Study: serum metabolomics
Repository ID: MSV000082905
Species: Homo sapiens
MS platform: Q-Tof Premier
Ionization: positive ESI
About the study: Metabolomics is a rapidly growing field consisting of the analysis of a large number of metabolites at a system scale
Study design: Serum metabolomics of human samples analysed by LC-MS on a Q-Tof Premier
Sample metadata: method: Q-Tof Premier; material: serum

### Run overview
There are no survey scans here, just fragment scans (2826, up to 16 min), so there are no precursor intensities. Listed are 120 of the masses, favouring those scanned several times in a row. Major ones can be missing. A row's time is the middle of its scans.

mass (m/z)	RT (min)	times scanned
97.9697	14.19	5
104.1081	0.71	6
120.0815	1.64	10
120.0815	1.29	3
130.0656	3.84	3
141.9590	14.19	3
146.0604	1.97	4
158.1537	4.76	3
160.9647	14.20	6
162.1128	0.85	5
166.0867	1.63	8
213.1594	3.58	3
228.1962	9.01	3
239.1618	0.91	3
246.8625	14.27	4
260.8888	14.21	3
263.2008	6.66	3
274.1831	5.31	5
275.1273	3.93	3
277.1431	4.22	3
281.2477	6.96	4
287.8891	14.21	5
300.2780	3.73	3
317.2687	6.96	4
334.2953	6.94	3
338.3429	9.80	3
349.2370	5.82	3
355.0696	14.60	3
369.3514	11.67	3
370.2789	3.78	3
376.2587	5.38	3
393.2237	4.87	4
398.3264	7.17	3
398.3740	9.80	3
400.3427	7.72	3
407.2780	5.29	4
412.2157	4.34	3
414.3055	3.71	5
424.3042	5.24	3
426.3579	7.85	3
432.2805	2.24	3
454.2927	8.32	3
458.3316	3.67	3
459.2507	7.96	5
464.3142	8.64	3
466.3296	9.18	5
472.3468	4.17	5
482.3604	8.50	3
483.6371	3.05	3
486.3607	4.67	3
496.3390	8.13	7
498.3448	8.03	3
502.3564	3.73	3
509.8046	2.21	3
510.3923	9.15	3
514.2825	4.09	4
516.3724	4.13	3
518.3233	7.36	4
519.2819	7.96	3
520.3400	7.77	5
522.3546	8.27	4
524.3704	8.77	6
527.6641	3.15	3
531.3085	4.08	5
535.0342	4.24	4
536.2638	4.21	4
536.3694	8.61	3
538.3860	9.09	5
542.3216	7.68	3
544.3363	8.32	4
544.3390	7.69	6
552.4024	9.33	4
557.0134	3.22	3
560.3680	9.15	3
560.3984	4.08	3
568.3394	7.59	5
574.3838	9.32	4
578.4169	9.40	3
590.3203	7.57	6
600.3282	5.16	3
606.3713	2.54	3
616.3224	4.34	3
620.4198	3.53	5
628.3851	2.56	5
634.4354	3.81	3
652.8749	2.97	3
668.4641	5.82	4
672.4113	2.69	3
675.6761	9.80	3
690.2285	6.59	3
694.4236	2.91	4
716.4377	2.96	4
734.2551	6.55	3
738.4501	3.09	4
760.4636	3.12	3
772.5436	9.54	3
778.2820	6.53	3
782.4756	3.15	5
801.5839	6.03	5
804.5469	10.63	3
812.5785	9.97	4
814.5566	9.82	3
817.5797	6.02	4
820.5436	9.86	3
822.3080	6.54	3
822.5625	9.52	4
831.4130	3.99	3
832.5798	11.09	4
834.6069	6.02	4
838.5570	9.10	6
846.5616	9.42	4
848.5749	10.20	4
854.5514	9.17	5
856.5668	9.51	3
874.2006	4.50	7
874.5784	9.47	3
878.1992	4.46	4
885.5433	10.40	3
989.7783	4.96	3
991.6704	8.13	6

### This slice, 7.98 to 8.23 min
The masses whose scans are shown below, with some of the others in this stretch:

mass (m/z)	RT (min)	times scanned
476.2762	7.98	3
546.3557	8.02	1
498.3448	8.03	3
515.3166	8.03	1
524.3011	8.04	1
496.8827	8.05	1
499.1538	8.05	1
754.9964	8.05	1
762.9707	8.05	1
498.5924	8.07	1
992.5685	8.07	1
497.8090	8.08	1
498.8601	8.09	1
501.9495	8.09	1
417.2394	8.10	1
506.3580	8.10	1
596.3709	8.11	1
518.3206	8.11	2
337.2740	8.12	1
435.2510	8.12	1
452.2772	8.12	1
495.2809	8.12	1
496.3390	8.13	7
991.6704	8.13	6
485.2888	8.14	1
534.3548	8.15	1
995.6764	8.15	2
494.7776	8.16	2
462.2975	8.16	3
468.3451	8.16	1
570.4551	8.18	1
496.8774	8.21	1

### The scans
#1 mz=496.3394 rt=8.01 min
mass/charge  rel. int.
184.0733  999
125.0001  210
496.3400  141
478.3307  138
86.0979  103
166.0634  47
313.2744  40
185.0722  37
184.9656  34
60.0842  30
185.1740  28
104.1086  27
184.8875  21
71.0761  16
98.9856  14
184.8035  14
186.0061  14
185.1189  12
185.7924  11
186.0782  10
lysophosphatidylcholine; LPC 16:0; C24H50NO7P; [M+H]+.
Peaks: 86.0979 = C5H12N+; 125.0001 = C2H6O4P+; 166.0634 = C5H13NO3P+; 184.0733 = C5H15NO4P+; 313.2744 = C19H37O3+ (loss of C5H14NO4P); 478.3307 = C24H49NO6P+ (loss of H2O); 496.3400 = precursor

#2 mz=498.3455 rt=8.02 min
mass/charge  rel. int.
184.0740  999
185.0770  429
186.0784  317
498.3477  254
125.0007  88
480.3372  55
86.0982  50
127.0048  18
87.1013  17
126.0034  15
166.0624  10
Ion formula C24H51NO7P+; adduct and structure open. Confidence 0.94. Class: Glycerophospholipids. What was isolated is the M+2 isotope of that ion.

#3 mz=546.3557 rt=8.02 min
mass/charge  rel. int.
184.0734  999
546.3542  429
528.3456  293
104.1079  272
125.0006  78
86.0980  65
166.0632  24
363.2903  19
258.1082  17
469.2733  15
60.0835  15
Fragments are those of a lysophosphatidylcholine. Mass fits LPC 20:3, C28H52NO7P, as [M+H]+. The chain is known only by its carbons and double bonds.
Peaks: 86.0980 = C5H12N+; 104.1079 = C5H14NO+; 125.0006 = C2H6O4P+; 184.0734 = C5H15NO4P+; 528.3456 = C28H51NO6P+ (loss of H2O); 546.3542 = precursor

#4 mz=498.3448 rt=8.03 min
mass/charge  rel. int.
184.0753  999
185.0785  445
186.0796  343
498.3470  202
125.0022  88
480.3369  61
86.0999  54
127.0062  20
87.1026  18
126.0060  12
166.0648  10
Ion formula C24H51NO7P+; adduct and structure open. Confidence 0.90. Class: Glycerophospholipids. What was isolated is the M+2 isotope of that ion.

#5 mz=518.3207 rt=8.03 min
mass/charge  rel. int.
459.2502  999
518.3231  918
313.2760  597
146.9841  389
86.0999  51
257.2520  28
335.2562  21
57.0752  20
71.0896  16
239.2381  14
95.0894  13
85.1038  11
Comes out with scan 1, and together they fit one molecule, C24H50NO7P, as [M+H]+ there and [M+Na]+ here. Tentatively the lipid LPC 16:0 (C24H50NO7P, [M+Na]+). Confidence 0.64.
Peaks: 146.9841 = C4H4O4P+; 313.2760 = C19H37O3+; 459.2502 = C21H41NaO7P+ (loss of C3H9N); 518.3231 = precursor

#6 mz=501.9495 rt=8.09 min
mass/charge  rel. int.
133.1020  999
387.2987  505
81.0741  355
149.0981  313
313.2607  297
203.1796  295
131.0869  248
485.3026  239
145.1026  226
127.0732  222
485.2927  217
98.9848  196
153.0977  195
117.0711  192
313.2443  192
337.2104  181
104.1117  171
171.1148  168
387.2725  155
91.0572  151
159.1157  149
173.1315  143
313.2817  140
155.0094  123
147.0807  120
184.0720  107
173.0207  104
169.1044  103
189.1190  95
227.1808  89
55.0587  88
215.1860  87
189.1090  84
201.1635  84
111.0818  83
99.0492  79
By mass alone: 145.1026 C11H13+, 133.1020 C10H13+, 131.0869 C10H11+, 117.0711 C9H9+, 111.0818 C7H11O+.

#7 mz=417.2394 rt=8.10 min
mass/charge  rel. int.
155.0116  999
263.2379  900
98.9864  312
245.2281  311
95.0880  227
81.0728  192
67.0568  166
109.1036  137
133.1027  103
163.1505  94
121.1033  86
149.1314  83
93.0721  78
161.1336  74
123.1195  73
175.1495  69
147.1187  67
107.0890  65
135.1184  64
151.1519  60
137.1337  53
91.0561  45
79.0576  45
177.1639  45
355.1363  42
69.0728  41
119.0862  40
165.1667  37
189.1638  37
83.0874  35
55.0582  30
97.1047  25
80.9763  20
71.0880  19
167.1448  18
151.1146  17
Tentatively the lipid LPA 18:2 (C21H39O7P, [M+H-H2O]+). This ion alone may not settle the call. Confidence 0.56.
Peaks: 119.0862 = C9H11+; 133.1027 = C10H13+; 135.1184 = C10H15+; 137.1337 = C10H17+; 147.1187 = C11H15+; 155.0116 = C3H8O5P+; 161.1336 = C12H17+; 175.1495 = C13H19+; 177.1639 = C13H21+; 245.2281 = C18H29+ (loss of C3H9O6P); 263.2379 = C18H31O+ (loss of C3H7O5P)

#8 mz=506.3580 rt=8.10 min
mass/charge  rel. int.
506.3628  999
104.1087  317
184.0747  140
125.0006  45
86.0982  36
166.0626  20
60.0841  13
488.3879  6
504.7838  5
Lipid LPC O-18:2 (C26H52NO6P, [M+H]+); chains and positions are not fixed. Confidence 0.92.
Peaks: 86.0982 = C5H12N+; 104.1087 = C5H14NO+; 125.0006 = C2H6O4P+; 166.0626 = C5H13NO3P+; 184.0747 = C5H15NO4P+; 506.3628 = precursor

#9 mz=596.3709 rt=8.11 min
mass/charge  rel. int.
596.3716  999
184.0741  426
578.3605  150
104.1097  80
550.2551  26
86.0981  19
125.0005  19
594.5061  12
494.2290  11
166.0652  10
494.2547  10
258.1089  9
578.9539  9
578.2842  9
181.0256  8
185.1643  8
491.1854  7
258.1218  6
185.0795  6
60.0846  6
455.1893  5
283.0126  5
Lipid LPC 24:6 (C32H54NO7P, [M+H]+); chains and positions are not fixed. Confidence 0.98.
Peaks: 86.0981 = C5H12N+; 125.0005 = C2H6O4P+; 184.0741 = C5H15NO4P+; 578.3605 = C32H53NO6P+ (loss of H2O); 596.3716 = precursor

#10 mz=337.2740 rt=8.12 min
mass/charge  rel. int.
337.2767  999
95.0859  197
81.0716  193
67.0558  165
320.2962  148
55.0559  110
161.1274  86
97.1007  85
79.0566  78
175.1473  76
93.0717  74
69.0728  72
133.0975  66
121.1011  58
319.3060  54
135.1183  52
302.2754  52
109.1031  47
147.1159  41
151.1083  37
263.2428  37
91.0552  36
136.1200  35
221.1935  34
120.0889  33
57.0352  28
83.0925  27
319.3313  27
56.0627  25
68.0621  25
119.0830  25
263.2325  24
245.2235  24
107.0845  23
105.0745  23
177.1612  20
Best ion formula, uncertain: C21H37O3+. The call may need more than this one scan.

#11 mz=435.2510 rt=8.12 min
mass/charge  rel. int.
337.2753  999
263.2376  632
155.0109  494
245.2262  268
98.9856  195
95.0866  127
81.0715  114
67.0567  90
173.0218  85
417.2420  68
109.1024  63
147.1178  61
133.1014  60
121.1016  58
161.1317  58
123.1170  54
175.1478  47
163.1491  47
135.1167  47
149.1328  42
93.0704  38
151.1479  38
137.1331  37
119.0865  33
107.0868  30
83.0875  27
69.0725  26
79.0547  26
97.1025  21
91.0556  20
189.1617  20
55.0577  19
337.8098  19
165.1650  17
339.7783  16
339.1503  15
Comes out with scan 7, and together they fit one molecule, C21H39O7P, as [M+H-H2O]+ there and [M+H]+ here. That would make the ion C21H40O7P+.
Peaks: 81.0715 = C6H9+; 95.0866 = C7H11+; 98.9856 = H4O4P+; 109.1024 = C8H13+; 121.1016 = C9H13+; 123.1170 = C9H15+; 133.1014 = C10H13+; 135.1167 = C10H15+; 147.1178 = C11H15+; 149.1328 = C11H17+; 155.0109 = C3H8O5P+; 163.1491 = C12H19+; 173.0218 = C3H10O6P+; 175.1478 = C13H19+; 245.2262 = C18H29+; 263.2376 = C18H31O+ (loss of C3H9O6P); 337.2753 = C21H37O3+ (loss of H3PO4); 417.2420 = C21H38O6P+ (loss of H2O)

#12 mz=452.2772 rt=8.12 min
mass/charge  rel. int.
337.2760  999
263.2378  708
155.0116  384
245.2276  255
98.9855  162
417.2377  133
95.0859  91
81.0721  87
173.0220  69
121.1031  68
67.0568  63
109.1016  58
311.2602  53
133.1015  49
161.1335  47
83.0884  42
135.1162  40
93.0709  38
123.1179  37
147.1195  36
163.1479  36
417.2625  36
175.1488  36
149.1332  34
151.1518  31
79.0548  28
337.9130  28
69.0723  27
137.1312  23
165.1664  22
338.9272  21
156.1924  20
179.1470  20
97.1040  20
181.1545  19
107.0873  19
Appears at about the same time as scan 7, and together they fit one molecule, C21H39O7P, as [M+H-H2O]+ there and [M+NH4]+ here. The ion is then C21H43NO7P+.
Peaks: 95.0859 = C7H11+; 98.9855 = H4O4P+; 109.1016 = C8H13+; 121.1031 = C9H13+; 133.1015 = C10H13+; 135.1162 = C10H15+; 155.0116 = C3H8O5P+; 161.1335 = C12H17+; 173.0220 = C3H10O6P+; 245.2276 = C18H29+; 263.2378 = C18H31O+; 311.2602 = C19H35O3+ (loss of C2H8NO4P)

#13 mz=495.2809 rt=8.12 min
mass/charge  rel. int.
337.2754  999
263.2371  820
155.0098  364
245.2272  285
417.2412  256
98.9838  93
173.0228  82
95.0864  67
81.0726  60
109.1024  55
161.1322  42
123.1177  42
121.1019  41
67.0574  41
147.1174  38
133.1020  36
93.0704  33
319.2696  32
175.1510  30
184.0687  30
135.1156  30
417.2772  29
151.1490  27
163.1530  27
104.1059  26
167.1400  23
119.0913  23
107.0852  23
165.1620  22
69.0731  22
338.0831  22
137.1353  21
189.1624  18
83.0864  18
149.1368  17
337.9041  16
By mass alone: 109.1024 C8H13+, 95.0864 C7H11+.

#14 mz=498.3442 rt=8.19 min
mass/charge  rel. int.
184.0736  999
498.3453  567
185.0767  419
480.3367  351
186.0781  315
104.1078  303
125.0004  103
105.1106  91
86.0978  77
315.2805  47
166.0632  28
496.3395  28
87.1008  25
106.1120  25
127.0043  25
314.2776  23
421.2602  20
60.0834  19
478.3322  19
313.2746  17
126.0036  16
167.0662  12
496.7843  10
Best ion formula, uncertain: C24H51NO7P+. What was isolated is the M+2 isotope of that ion. Confidence 0.81.

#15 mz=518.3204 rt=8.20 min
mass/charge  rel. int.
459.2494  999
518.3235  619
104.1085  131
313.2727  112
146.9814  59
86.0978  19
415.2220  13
Comes out with scan 1, and together they fit one molecule, C24H50NO7P, as [M+H]+ there and [M+Na]+ here. [M+Na]+ of LPC 16:0, C24H50NO7P; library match, given at the level the spectrum supports. Belongs to lysophosphatidylcholine.
Peaks: 86.0978 = C5H12N+; 104.1085 = C5H14NO+; 146.9814 = C2H5NaO4P+; 313.2727 = C19H37O3+; 459.2494 = C21H41NaO7P+ (loss of C3H9N); 518.3235 = precursor

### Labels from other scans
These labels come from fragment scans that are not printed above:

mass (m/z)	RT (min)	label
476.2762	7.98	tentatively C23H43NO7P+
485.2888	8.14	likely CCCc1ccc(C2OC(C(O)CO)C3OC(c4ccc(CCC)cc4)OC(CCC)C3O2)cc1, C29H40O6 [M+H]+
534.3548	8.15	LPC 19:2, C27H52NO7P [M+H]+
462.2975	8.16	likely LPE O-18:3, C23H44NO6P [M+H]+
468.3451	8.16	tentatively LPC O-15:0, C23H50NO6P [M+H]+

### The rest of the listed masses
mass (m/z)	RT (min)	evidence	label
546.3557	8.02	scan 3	LPC 20:3, C28H52NO7P [M+H]+
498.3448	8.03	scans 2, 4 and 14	perhaps an isotope peak of C24H51NO7P+
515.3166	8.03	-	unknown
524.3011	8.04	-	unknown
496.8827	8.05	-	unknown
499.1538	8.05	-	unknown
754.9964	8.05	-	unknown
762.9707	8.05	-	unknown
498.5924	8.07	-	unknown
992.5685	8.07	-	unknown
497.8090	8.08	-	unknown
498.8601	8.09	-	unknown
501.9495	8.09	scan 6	unknown
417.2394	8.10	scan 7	tentatively LPA 18:2, C21H39O7P [M+H-H2O]+
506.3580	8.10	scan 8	LPC O-18:2, C26H52NO6P [M+H]+
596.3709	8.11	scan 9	LPC 24:6, C32H54NO7P [M+H]+
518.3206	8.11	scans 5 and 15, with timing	probably [M+Na]+ of the molecule that gives 496.3390 (LPC 16:0)
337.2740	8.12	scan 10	tentatively C21H37O3+
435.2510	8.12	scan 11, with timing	probably [M+H]+ of the molecule that gives 417.2394 (tentatively LPA 18:2)
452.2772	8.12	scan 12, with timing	probably [M+NH4]+ of the molecule that gives 417.2394 (tentatively LPA 18:2)
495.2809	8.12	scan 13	unknown
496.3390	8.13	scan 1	LPC 16:0, C24H50NO7P [M+H]+
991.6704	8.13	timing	probably [2M+H]+ of the molecule that gives 496.3390 (LPC 16:0)
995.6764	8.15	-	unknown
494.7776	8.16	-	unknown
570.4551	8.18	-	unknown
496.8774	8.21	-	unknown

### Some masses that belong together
- At 8.10 min, 3 masses probably come from one molecule, tentatively LPA 18:2 (C21H39O7P): 417.2394 [M+H-H2O]+, 435.2510 [M+H]+ and 452.2772 [M+NH4]+.
- At 8.13 min, 3 masses probably come from one molecule, LPC 16:0 (C24H50NO7P): 496.3390 [M+H]+, 518.3206 [M+Na]+ and 991.6704 [2M+H]+.